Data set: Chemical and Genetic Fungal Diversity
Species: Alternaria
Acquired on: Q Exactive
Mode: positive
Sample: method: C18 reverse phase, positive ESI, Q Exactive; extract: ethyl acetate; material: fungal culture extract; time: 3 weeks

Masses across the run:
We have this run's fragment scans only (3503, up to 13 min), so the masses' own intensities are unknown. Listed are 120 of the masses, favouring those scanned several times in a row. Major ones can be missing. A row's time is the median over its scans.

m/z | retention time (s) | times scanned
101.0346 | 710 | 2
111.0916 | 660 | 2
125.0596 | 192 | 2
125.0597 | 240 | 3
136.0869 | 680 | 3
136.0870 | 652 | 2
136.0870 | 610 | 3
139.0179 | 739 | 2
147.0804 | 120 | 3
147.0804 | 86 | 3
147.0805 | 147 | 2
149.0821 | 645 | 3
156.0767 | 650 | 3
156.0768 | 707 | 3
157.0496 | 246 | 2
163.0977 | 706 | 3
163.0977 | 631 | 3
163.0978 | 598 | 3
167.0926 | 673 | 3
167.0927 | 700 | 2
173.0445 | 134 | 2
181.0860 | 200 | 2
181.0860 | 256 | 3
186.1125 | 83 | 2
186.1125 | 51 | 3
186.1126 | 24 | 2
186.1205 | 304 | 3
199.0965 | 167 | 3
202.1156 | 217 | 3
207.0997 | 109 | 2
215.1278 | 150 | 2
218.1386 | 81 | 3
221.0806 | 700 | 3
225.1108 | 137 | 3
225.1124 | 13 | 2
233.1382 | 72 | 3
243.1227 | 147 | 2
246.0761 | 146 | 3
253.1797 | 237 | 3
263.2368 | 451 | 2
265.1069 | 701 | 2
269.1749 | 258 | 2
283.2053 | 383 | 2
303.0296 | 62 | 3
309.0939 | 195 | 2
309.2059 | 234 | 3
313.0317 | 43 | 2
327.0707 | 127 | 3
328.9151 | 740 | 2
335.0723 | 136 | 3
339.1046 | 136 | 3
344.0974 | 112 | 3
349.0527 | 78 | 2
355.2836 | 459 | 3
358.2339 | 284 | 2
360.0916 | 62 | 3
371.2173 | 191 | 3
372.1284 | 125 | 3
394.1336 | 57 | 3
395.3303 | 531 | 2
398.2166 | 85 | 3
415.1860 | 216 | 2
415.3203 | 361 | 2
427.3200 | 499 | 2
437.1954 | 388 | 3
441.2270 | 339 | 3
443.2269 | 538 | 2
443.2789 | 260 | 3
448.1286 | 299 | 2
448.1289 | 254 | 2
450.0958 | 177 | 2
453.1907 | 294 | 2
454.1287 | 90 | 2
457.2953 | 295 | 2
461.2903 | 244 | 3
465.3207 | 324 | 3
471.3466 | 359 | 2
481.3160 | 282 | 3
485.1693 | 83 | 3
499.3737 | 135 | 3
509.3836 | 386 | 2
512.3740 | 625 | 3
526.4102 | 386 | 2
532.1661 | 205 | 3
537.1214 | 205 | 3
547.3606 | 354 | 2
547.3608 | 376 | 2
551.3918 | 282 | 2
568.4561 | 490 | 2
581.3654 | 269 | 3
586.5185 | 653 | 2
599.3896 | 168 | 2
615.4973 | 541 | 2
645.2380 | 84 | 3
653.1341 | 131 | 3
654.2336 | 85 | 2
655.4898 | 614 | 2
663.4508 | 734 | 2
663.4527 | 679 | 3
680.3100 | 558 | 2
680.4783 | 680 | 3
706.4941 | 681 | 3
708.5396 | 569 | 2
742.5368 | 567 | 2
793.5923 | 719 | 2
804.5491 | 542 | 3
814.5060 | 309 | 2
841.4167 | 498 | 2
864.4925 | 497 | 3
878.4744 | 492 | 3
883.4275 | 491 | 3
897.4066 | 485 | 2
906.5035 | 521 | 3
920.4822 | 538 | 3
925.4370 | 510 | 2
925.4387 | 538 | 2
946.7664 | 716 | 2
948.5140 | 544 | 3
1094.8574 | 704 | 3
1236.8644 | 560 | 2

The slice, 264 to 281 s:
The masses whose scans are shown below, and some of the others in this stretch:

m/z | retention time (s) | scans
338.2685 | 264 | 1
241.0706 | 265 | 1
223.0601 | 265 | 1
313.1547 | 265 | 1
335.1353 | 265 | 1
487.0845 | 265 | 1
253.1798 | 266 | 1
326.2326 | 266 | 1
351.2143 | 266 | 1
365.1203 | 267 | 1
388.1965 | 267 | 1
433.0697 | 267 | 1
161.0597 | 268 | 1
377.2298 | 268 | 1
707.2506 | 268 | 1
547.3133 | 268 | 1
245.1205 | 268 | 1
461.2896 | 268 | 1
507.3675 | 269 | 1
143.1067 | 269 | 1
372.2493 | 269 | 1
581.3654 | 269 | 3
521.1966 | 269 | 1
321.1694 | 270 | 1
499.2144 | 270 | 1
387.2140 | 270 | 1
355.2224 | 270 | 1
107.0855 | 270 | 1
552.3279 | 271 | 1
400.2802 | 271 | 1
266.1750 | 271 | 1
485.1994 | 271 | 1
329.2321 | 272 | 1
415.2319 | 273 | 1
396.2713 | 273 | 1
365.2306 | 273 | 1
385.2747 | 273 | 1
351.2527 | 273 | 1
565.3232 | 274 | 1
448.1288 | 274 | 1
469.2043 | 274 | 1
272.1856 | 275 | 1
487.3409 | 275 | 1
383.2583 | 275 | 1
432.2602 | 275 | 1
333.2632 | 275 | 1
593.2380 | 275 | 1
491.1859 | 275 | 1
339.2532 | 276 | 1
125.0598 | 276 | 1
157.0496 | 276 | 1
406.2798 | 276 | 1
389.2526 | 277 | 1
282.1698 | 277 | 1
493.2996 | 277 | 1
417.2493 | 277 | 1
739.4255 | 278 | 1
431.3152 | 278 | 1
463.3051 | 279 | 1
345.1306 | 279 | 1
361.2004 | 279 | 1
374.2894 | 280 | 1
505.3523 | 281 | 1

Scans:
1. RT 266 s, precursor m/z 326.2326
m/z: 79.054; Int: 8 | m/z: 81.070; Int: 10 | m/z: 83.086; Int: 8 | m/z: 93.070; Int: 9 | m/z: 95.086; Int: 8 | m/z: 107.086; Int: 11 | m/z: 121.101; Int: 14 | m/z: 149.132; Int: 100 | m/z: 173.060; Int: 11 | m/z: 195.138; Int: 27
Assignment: The ion is C18H32NO4+. Estimated probability 1.00.
Peaks: 79.054 = C6H7+; 81.070 = C6H9+; 83.086 = C6H11+; 93.070 = C7H9+; 95.086 = C7H11+; 107.086 = C8H11+; 149.132 = C11H17+; 173.060 = C11H9O2+; 195.138 = C12H19O2+

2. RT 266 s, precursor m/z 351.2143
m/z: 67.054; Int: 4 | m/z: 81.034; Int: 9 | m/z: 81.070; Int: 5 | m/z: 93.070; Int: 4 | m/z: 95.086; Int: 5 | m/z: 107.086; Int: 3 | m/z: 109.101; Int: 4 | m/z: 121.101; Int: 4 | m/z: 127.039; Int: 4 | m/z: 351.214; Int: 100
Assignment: Ion C18H32NaO5+, likely [M+Na]+ of C18H32O5; structure open. A better scan would help confirm this. Estimated probability 0.87.
Peaks: 67.054 = C5H7+; 81.034 = C5H5O+; 81.070 = C6H9+; 93.070 = C7H9+; 95.086 = C7H11+; 107.086 = C8H11+; 109.101 = C8H13+; 127.039 = C6H7O3+; 351.214 = C18H32NaO5+ (precursor)

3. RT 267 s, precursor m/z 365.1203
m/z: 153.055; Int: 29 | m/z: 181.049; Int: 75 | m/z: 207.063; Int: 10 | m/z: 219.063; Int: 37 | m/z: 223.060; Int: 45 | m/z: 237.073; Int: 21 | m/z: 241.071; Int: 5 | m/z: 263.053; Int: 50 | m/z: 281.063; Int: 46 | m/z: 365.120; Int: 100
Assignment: Ion C16H22NaO8+, likely [M+Na]+ of C16H22O8; structure open. Estimated probability 0.97.
Peaks: 153.055 = C8H9O3+; 181.049 = C9H9O4+; 207.063 = C9H12NaO4+; 219.063 = C10H12NaO4+; 223.060 = C11H11O5+; 237.073 = C10H14NaO5+; 241.071 = C11H13O6+; 263.053 = C11H12NaO6+; 281.063 = C11H14NaO7+ (C5H8O lost); 365.120 = C16H22NaO8+ (precursor)

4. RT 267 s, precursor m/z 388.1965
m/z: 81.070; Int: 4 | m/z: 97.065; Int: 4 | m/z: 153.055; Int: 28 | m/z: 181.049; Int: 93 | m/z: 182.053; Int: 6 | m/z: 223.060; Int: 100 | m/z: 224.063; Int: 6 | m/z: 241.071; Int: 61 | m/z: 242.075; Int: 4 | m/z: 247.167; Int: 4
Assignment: Tentative composition C18H30NO8+. The call may need more than this one scan. Estimated probability 0.53.
Peaks: 81.070 = C6H9+; 97.065 = C6H9O+; 153.055 = C8H9O3+; 181.049 = C9H9O4+; 241.071 = C11H13O6+

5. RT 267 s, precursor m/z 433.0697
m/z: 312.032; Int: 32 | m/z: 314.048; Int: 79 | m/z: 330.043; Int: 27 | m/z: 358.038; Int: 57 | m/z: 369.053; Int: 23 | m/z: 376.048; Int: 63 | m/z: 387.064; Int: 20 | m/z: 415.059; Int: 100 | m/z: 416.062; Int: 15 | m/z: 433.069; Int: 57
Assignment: Likely iron adduct ion: FeC18H21N2O7+. Estimated probability 0.57.

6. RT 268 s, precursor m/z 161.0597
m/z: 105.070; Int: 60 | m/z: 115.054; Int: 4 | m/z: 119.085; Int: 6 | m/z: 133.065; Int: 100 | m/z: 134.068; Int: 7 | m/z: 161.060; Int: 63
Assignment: The ion is C10H9O2+. Estimated probability 1.00.
Possible structures for C10H8O2 [M+H]+ (probability): Viburtinal, Cc1cocc2c(C=O)ccc1-2, p=0.09; 3-methyl-1-benzofuran-7-carbaldehyde, Cc1coc2c(C=O)cccc12, p=0.04; other, p=0.87
Peaks: 105.070 = C8H9+ (C2O2 lost); 115.054 = C9H7+ (CH2O2 lost); 133.065 = C9H9O+ (CO lost); 161.060 = C10H9O2+ (precursor)

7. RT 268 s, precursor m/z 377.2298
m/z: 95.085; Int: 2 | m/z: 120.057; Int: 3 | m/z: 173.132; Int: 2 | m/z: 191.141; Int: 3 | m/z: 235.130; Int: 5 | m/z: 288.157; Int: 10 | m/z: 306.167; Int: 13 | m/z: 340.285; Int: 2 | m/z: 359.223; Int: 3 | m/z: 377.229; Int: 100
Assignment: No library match. No formula scored well. Fragments with one fitting formula: 173.132 C13H17+, 95.085 C7H11+.

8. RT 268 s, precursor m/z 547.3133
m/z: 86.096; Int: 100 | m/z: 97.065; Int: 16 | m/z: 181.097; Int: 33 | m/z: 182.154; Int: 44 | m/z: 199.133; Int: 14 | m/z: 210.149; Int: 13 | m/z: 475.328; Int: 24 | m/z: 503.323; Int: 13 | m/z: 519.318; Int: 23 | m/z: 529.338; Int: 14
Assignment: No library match. No formula scored well. Mass differences fit CO to 519.318, CO2 to 503.323. Fragments with one fitting formula: 97.065 C6H9O+, 86.096 C5H12N+. Possible markers: 86.096 (leucine or isoleucine immonium).

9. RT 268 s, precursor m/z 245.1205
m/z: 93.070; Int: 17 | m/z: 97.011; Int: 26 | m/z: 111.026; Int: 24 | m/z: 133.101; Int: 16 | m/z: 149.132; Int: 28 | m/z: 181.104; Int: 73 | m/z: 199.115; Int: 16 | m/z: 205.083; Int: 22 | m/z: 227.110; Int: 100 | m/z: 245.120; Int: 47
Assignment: The ion is C12H21O3S+. Estimated probability 0.99.
Peaks: 93.070 = C7H9+; 97.011 = C5H5S+; 111.026 = C6H7S+; 133.101 = C10H13+; 149.132 = C11H17+ (CH4O3S lost); 181.104 = C11H17S+ (CH2O2 + H2O lost); 199.115 = C11H19OS+ (CH2O2 lost); 227.110 = C12H19O2S+ (H2O lost); 245.120 = C12H21O3S+ (precursor)

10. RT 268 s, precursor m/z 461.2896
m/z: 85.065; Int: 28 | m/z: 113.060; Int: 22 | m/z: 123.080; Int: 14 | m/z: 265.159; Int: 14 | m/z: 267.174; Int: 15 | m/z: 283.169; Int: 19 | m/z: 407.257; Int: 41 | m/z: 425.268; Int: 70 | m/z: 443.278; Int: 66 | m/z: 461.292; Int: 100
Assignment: The ion is C27H41O6+. Estimated probability 1.00.
Peaks: 85.065 = C5H9O+; 113.060 = C6H9O2+; 123.080 = C8H11O+; 267.174 = C19H23O+; 283.169 = C19H23O2+; 407.257 = C27H35O3+ (3 H2O lost); 425.268 = C27H37O4+ (2 H2O lost); 443.278 = C27H39O5+ (H2O lost); 461.292 = C27H41O6+ (precursor)

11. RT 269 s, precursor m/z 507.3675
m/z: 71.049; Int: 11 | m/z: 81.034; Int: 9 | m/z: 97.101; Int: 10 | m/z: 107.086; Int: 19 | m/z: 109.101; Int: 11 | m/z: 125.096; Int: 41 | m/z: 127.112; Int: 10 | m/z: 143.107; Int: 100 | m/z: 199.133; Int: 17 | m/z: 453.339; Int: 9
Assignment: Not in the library, but it fragments like Cycloastragenol (CC(C)(O)C1CCC(C)(C2C(O)CC3(C)C4CC(O)C5C(C)(C)C(O)CCC56CC46CCC23C)O1) offset by +15.9949 = +O. So [M+H]+ of C30H50O6. Most simply an extra oxygen (hydroxylated or oxidized form), position undetermined. The scaffold is a hypothesis.
Peaks: 71.049 = C4H7O+; 97.101 = C7H13+; 107.086 = C8H11+; 109.101 = C8H13+; 125.096 = C8H13O+; 127.112 = C8H15O+; 143.107 = C8H15O2+

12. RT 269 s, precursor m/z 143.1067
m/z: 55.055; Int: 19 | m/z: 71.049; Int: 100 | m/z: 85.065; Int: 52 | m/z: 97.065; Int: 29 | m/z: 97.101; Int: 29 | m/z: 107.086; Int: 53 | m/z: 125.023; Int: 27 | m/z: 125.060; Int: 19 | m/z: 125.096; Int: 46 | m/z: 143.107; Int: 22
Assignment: The ion is C8H15O2+. Estimated probability 1.00.
Peaks: 55.055 = C4H7+ (C4H8O2 lost); 71.049 = C4H7O+ (C4H8O lost); 85.065 = C5H9O+ (C3H6O lost); 97.065 = C6H9O+ (C2H6O lost); 97.101 = C7H13+ (CH2O2 lost); 107.086 = C8H11+ (2 H2O lost); 125.096 = C8H13O+ (H2O lost); 143.107 = C8H15O2+ (precursor)

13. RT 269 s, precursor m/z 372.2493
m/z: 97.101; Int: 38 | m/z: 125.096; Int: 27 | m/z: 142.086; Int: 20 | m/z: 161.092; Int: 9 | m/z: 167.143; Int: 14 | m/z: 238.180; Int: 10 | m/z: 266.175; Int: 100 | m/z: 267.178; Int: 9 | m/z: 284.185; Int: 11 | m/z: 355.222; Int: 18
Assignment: Ion C18H34N3O5+, likely [M+NH4]+ of C18H30N2O5; structure open. Estimated probability 0.82.
Peaks: 97.101 = C7H13+; 125.096 = C8H13O+; 142.086 = C7H12NO2+; 161.092 = C6H13N2O3+; 167.143 = C11H19O+; 238.180 = C14H24NO2+; 266.175 = C15H24NO3+; 284.185 = C15H26NO4+ (C3H8N2O lost); 355.222 = C18H31N2O5+ (NH3 lost)

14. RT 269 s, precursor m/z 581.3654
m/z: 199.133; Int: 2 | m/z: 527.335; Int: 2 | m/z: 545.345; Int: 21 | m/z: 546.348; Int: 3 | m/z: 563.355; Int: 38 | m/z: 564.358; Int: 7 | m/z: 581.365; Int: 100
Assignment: Ion C30H54NaO9+, likely [M+Na]+ of C30H54O9; structure open. Estimated probability 0.93.
Peaks: 199.133 = C11H19O3+; 563.355 = C30H52NaO8+ (H2O lost); 581.365 = C30H54NaO9+ (precursor)

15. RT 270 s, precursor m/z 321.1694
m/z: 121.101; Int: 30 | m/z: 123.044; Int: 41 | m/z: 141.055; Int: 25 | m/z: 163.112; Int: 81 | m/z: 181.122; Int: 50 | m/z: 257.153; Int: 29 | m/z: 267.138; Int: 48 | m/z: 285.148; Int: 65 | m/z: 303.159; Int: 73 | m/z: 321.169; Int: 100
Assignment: Ion C18H25O5+, likely [M+H]+ of C18H24O5; structure open. Estimated probability 0.97.
Possible structures for C18H24O5 [M+H]+ (probability): CC12CCC3C(CCC4(O)C(O)C(=O)C=CC34O)C1CCC2=O, p=0.04; Tricycloalternarene L, CC(CCC(=O)O)C1=CCC2(C)OC3=C(CC12)C(=O)CCC3O, p=0.03; Tricycloalternarene a, CC(CCC(=O)O)C1=CCC2(C)OC3=C(CC12)C(=O)C(O)CC3, p=0.03; other, p=0.90
Peaks: 123.044 = C7H7O2+; 141.055 = C7H9O3+; 163.112 = C11H15O+; 181.122 = C11H17O2+; 257.153 = C17H21O2+ (CH2O2 + H2O lost); 267.138 = C18H19O2+ (3 H2O lost); 285.148 = C18H21O3+ (2 H2O lost); 303.159 = C18H23O4+ (H2O lost); 321.169 = C18H25O5+ (precursor)

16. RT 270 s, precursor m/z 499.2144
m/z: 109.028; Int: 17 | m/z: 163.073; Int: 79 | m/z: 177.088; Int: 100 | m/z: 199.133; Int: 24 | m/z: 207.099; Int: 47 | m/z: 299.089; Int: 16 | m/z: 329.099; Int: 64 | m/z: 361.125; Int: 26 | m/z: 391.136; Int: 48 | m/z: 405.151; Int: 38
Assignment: Ion C22H36NaO11+, likely [M+Na]+ of C22H36O11; structure open. This ion alone may not settle the call. Estimated probability 0.81.
Peaks: 109.028 = C6H5O2+; 163.073 = C8H12NaO2+; 177.088 = C9H14NaO2+; 199.133 = C11H19O3+; 207.099 = C10H16NaO3+

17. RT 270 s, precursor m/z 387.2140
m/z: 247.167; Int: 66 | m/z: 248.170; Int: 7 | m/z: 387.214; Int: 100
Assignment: Ion C21H32NaO5+, likely [M+Na]+ of C21H32O5; structure open. Estimated probability 0.98.
Possible structures for C21H32O5 [M+Na]+ (probability): Talarolutin B, CC1CC(=O)C2=C(O1)OC1(C)CCC3C(C)(C)C(O)CC(O)C3(C)C1C2, p=0.22; Tricycloalternarene 6a, CC(CCC(O)C(C)(C)O)C1=CCC2(C)OC3=C(CC12)C(=O)CCC3O, p=0.11; Tricycloalternarene E, CC(CO)CCCC(C)C1=CCC2(C)OC3=C(CC12O)C(=O)C(O)CC3, p=0.11; Tricycloalternarene 6b, CC(CCC(O)C(C)(C)O)C1=CCC2(C)OC3=C(CC12)C(=O)C(O)CC3, p=0.08; other, p=0.48
Peaks: 247.167 = C14H24NaO2+; 387.214 = C21H32NaO5+ (precursor)

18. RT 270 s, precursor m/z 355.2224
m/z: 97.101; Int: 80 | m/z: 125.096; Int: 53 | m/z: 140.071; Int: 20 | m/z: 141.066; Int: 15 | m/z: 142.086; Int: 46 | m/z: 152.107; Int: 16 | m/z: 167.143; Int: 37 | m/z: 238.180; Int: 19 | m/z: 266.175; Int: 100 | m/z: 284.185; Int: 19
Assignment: Comes out with scan 13, and the two masses fit one molecule, C18H30N2O5, as [M+NH4]+ there and [M+H]+ here. That would make the ion C18H31N2O5+.
Possible structures for C18H30N2O5 [M+H]+ (probability): CCC(C)C1OC(=O)C(C)NC(=O)CN(C)C(=O)C(C)(C)C(=O)C1C, p=0.20; other, p=0.80
Peaks: 97.101 = C7H13+; 125.096 = C8H13O+; 140.071 = C7H10NO2+; 141.066 = C6H9N2O2+; 142.086 = C7H12NO2+; 152.107 = C9H14NO+; 167.143 = C11H19O+; 238.180 = C14H24NO2+; 266.175 = C15H24NO3+ (C3H7NO2 lost); 284.185 = C15H26NO4+ (C3H5NO lost)

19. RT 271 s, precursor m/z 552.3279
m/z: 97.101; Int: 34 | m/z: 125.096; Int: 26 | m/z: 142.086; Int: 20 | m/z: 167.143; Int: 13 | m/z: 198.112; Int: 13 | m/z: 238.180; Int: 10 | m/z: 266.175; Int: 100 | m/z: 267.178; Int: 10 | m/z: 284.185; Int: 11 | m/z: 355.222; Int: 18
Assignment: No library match. Candidate ion formulas, none certain: C28H46N3O8+ 0.47. Fragments with one fitting formula: 167.143 C11H19O+, 142.086 C7H12NO2+, 125.096 C8H13O+, 97.101 C7H13+.

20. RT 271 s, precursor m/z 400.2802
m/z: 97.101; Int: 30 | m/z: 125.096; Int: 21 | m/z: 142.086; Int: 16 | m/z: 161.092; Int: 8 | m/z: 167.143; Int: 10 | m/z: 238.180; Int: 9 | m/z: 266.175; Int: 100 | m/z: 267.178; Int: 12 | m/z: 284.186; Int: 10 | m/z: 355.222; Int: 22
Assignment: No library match. Candidate ion formulas, none certain: C20H38N3O5+ 0.62. Top candidate: [M+H]+ of C20H37N3O5. Under C20H38N3O5+: fragments: 355.222 C18H31N2O5+, 284.186 C15H26NO4+, 266.175 C15H24NO3+, 238.180 C14H24NO2+, 167.143 C11H19O+, 161.092 C6H13N2O3+, 142.086 C7H12NO2+, 125.096 C8H13O+, 97.101 C7H13+. Mass differences fit C2H7N to 355.222.

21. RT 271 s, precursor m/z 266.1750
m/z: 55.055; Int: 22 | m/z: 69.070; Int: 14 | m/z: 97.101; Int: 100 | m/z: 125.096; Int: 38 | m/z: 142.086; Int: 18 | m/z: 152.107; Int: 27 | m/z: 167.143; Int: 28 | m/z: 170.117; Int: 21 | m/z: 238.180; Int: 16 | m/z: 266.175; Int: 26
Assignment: The ion is C15H24NO3+. Estimated probability 0.99.
Peaks: 55.055 = C4H7+; 69.070 = C5H9+; 97.101 = C7H13+; 125.096 = C8H13O+; 142.086 = C7H12NO2+; 152.107 = C9H14NO+; 167.143 = C11H19O+ (C4H5NO2 lost); 170.117 = C9H16NO2+ (C6H8O lost); 238.180 = C14H24NO2+ (CO lost); 266.175 = C15H24NO3+ (precursor)

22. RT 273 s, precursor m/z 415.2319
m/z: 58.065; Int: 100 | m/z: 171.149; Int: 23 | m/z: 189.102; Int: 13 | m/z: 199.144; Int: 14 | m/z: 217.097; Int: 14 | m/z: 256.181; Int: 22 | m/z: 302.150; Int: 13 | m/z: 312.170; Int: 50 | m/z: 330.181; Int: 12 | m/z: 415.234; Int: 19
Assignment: Level 2: Tentoxin | C22H30N4O4 | [M+H]+ | CC(C)CC1NC(=O)C(C)N(C)C(=O)CNC(=O)C(=Cc2ccccc2)N(C)C1=O A positional isomer or stereoisomer could give the same spectrum.
Peaks: 58.065 = C3H8N+; 171.149 = C9H19N2O+; 189.102 = C11H13N2O+; 199.144 = C10H19N2O2+; 217.097 = C12H13N2O2+; 256.181 = C16H22N3+; 302.150 = C16H20N3O3+; 312.170 = C18H22N3O2+; 330.181 = C18H24N3O3+ (C4H7NO lost); 415.234 = C22H31N4O4+ (precursor)

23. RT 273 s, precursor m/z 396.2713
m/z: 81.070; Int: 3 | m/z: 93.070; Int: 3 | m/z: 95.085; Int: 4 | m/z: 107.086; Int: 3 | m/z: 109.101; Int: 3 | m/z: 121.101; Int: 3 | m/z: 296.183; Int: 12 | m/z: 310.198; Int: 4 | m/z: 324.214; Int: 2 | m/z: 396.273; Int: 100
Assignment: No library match. Candidate ion formulas, none certain: C20H39NNaO5+ 0.20. Fragments with one fitting formula: 109.101 C8H13+, 107.086 C8H11+, 95.085 C7H11+, 93.070 C7H9+, 81.070 C6H9+.

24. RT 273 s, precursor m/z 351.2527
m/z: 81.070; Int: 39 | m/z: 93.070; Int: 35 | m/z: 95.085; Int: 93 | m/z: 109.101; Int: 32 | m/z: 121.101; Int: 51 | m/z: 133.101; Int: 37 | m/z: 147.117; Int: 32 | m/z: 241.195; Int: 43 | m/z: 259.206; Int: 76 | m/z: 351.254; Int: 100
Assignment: The ion is C21H35O4+. Estimated probability 1.00.
Peaks: 81.070 = C6H9+; 93.070 = C7H9+; 95.085 = C7H11+; 109.101 = C8H13+; 133.101 = C10H13+; 147.117 = C11H15+; 241.195 = C18H25+; 259.206 = C18H27O+ (C3H8O3 lost); 351.254 = C21H35O4+ (precursor)

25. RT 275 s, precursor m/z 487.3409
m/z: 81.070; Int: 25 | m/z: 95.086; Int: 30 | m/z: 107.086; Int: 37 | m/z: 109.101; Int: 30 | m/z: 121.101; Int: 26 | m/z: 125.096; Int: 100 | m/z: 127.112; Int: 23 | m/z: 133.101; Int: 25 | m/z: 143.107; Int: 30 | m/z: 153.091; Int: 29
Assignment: The ion is C30H47O5+. Estimated probability 1.00. Likely class: Prenol lipids.
Peaks: 81.070 = C6H9+; 95.086 = C7H11+; 107.086 = C8H11+; 109.101 = C8H13+; 125.096 = C8H13O+; 127.112 = C8H15O+; 133.101 = C10H13+; 143.107 = C8H15O2+; 153.091 = C9H13O2+

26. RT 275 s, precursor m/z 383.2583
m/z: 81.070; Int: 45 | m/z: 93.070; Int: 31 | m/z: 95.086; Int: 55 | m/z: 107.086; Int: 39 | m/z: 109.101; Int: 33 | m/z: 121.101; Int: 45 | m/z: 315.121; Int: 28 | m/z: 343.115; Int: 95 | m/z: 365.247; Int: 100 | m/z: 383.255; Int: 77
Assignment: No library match. No formula scored well. Mass differences fit H2O to 365.247. Fragments with one fitting formula: 109.101 C8H13+, 107.086 C8H11+, 95.086 C7H11+, 93.070 C7H9+, 81.070 C6H9+.

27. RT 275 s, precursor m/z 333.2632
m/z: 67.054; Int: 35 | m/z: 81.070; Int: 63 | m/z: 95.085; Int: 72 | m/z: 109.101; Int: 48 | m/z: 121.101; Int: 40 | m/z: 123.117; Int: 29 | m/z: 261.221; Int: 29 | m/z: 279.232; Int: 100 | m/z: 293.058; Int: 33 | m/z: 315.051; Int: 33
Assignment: Ion C18H37O5+, likely [M+H]+ of C18H36O5; structure open. Estimated probability 0.95. Likely class: Fatty Acyls.
Peaks: 67.054 = C5H7+; 81.070 = C6H9+; 95.085 = C7H11+; 109.101 = C8H13+; 123.117 = C9H15+; 261.221 = C18H29O+; 279.232 = C18H31O2+ (3 H2O lost)

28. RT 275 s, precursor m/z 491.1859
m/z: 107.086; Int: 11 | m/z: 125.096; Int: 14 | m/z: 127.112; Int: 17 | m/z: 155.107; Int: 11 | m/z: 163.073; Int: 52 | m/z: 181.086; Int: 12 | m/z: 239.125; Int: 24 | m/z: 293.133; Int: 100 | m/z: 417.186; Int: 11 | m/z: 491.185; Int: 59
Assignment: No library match. No formula scored well. Mass differences fit C2H2O3 to 417.186. Fragments with one fitting formula: 155.107 C9H15O2+, 127.112 C8H15O+, 125.096 C8H13O+, 107.086 C8H11+.

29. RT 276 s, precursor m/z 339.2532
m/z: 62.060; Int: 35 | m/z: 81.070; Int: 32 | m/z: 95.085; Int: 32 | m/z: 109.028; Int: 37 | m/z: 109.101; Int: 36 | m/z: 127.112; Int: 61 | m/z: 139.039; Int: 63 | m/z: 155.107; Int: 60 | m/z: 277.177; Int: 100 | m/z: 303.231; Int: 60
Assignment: Tentative composition C20H35O4+. Estimated probability 0.83.
Peaks: 81.070 = C6H9+; 95.085 = C7H11+; 109.028 = C6H5O2+; 109.101 = C8H13+; 127.112 = C8H15O+; 139.039 = C7H7O3+; 155.107 = C9H15O2+; 303.231 = C20H31O2+ (2 H2O lost)

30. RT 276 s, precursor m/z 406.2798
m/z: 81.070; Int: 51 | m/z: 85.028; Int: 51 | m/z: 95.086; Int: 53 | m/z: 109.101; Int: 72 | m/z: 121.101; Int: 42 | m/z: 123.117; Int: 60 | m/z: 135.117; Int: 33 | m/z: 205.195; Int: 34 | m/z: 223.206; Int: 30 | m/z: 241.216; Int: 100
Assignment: Tentative composition C20H40NO7+. This ion alone may not settle the call. Estimated probability 0.62.
Peaks: 81.070 = C6H9+; 85.028 = C4H5O2+; 95.086 = C7H11+; 109.101 = C8H13+; 123.117 = C9H15+; 135.117 = C10H15+; 205.195 = C15H25+; 223.206 = C15H27O+; 241.216 = C15H29O2+

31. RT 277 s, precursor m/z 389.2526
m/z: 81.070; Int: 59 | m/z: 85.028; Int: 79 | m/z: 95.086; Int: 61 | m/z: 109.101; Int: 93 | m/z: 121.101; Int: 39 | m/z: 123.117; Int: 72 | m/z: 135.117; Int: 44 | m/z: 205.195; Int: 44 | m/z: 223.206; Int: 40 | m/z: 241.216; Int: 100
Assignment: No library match. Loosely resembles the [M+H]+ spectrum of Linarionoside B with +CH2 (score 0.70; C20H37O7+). Candidate ion formulas, none certain: C20H37O7+ 0.84. Top candidate: [M+H]+ of C20H36O7. Under C20H37O7+: fragments: 241.216 C15H29O2+, 223.206 C15H27O+, 205.195 C15H25+, 135.117 C10H15+, 123.117 C9H15+, 109.101 C8H13+, 95.086 C7H11+, 85.028 C4H5O2+, 81.070 C6H9+.

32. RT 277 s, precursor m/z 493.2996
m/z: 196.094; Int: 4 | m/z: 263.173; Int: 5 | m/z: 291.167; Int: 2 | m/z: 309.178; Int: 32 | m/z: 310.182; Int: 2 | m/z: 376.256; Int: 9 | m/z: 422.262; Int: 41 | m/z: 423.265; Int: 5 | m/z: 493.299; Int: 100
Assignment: Ion C23H42N4NaO6+, likely [M+Na]+ of C23H42N4O6; structure open. Estimated probability 0.99.
Peaks: 196.094 = C8H15NNaO3+; 263.173 = C13H24N2NaO2+; 291.167 = C14H24N2NaO3+; 309.178 = C14H26N2NaO4+; 376.256 = C19H35N3NaO3+; 422.262 = C20H37N3NaO5+ (C3H5NO lost); 493.299 = C23H42N4NaO6+ (precursor)

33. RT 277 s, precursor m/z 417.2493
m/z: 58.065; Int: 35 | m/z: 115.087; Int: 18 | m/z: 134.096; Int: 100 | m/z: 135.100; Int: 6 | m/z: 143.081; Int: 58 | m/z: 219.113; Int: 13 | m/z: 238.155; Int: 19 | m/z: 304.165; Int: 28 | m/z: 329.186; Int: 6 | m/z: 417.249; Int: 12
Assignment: Ion C22H33N4O4+, likely [M+H]+ of C22H32N4O4; structure open. Estimated probability 1.00. Likely class: Carboxylic acids and derivatives.
Possible structures for C22H32N4O4 [M+H]+ (probability): CC(C)CC1N=C(O)C(C)N(C)C(=O)CN=C(O)C(Cc2ccccc2)N(C)C1=O, p=0.14; CC(C)CC1NC(=O)C(Cc2ccccc2)N(C)C(=O)CNC(=O)C(C)N(C)C1=O (in silico), p=0.03; other, p=0.83
Peaks: 58.065 = C3H8N+; 115.087 = C5H11N2O+; 134.096 = C9H12N+; 143.081 = C6H11N2O2+; 219.113 = C12H15N2O2+; 238.155 = C12H20N3O2+; 304.165 = C16H22N3O3+; 329.186 = C19H25N2O3+ (C3H8N2O lost); 417.249 = C22H33N4O4+ (precursor)

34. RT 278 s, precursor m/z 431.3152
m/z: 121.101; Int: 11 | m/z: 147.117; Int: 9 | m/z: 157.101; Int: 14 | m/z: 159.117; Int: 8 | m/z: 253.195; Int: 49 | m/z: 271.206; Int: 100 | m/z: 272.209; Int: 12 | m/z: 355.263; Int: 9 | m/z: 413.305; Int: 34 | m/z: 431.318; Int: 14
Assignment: The ion is C27H43O4+. Estimated probability 1.00. Likely class: Steroids and steroid derivatives.
Peaks: 147.117 = C11H15+; 157.101 = C12H13+; 159.117 = C12H15+; 253.195 = C19H25+; 271.206 = C19H27O+; 355.263 = C24H35O2+ (C3H8O2 lost); 413.305 = C27H41O3+ (H2O lost); 431.318 = C27H43O4+ (precursor)

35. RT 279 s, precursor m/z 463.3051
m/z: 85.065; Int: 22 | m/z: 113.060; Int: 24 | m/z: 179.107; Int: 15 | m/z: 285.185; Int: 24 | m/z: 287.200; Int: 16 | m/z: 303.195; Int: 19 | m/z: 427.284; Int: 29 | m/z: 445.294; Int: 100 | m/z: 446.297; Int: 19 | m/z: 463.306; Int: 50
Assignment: The ion is C27H43O6+. Estimated probability 1.00. Likely class: Steroids and steroid derivatives.
Peaks: 85.065 = C5H9O+; 113.060 = C6H9O2+; 179.107 = C11H15O2+; 285.185 = C19H25O2+; 287.200 = C19H27O2+; 303.195 = C19H27O3+; 427.284 = C27H39O4+ (2 H2O lost); 445.294 = C27H41O5+ (H2O lost); 463.306 = C27H43O6+ (precursor)

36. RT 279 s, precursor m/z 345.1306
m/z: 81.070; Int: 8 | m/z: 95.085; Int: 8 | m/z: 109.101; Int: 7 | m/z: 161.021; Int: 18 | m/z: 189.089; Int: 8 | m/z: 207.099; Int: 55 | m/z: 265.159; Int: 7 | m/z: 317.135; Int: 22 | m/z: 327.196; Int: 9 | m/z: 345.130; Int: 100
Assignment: Ion C17H22NaO6+, likely [M+Na]+ of C17H22O6; structure open. Estimated probability 0.94.
Peaks: 81.070 = C6H9+; 95.085 = C7H11+; 109.101 = C8H13+; 161.021 = C7H6NaO3+; 189.089 = C10H14NaO2+; 207.099 = C10H16NaO3+; 317.135 = C16H22NaO5+ (CO lost); 345.130 = C17H22NaO6+ (precursor)

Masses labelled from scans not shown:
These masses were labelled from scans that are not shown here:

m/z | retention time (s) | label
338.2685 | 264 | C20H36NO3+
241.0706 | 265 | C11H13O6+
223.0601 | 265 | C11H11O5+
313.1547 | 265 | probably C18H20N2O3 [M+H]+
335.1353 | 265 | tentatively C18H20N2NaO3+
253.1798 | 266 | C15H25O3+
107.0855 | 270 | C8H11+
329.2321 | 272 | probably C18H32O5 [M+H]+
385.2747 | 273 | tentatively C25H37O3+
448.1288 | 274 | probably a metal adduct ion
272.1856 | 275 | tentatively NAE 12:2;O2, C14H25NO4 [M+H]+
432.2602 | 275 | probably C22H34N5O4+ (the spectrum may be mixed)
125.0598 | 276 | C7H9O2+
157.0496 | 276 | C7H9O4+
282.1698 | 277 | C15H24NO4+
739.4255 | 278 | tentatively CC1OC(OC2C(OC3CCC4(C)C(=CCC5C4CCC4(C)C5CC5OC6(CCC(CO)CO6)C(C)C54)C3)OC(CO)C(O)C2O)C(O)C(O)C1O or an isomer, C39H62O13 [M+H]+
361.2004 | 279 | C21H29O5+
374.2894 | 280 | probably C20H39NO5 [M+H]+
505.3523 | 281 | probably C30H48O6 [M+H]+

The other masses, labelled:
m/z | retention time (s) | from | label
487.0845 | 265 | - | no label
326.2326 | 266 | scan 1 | C18H32NO4+
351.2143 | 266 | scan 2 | probably C18H32O5 [M+Na]+
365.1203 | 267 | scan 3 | probably C16H22O8 [M+Na]+
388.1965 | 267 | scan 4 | tentatively C18H30NO8+
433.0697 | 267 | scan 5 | probably an iron adduct ion
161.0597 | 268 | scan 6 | C10H9O2+
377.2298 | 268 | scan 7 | no label
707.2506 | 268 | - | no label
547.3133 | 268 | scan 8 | no label
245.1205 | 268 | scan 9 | C12H21O3S+
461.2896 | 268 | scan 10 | C27H41O6+
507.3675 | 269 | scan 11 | probably C30H50O6 [M+H]+
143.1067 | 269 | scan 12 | C8H15O2+
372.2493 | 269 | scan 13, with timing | probably [M+NH4]+ of the molecule that gives 355.2224 (C18H30N2O5)
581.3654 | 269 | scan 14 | probably C30H54O9 [M+Na]+
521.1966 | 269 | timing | probably [M+2Na-H]+ of the molecule that gives 499.2144 (C22H36O11)
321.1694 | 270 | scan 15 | probably C18H24O5 [M+H]+
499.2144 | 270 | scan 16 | probably C22H36O11 [M+Na]+
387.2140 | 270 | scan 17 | probably C21H32O5 [M+Na]+
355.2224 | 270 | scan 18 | probably C18H30N2O5 [M+H]+
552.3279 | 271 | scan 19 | no label
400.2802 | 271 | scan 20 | no label
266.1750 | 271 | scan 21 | C15H24NO3+
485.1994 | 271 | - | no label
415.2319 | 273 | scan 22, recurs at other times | putatively Tentoxin or an isomer, C22H30N4O4 [M+H]+ (perhaps background, or a peak's tail)
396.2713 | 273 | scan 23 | no label
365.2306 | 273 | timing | probably [M+H]+ of the molecule that gives 387.2140 (C21H32O5)
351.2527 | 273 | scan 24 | C21H35O4+
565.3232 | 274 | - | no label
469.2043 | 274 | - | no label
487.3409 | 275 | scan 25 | C30H47O5+
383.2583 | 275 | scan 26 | no label
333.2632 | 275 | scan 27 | probably C18H36O5 [M+H]+
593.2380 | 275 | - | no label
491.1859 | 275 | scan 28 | no label
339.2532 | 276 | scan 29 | tentatively C20H35O4+
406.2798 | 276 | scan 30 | tentatively C20H40NO7+
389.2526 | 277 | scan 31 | no label
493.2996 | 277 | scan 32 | probably C23H42N4O6 [M+Na]+
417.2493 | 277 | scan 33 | probably C22H32N4O4 [M+H]+
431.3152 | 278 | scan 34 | C27H43O4+
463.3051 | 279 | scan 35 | C27H43O6+
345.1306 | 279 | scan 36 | probably C17H22O6 [M+Na]+

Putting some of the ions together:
- At 270 s, 2 masses probably come from one molecule, C22H36O11: 499.2144 [M+Na]+ and 521.1966 [M+2Na-H]+.
- At 270 s, 2 masses probably come from one molecule, C21H32O5: 387.2140 [M+Na]+ and 365.2306 [M+H]+.
- At 270 s, 2 masses probably come from one molecule, C18H30N2O5: 355.2224 [M+H]+ and 372.2493 [M+NH4]+.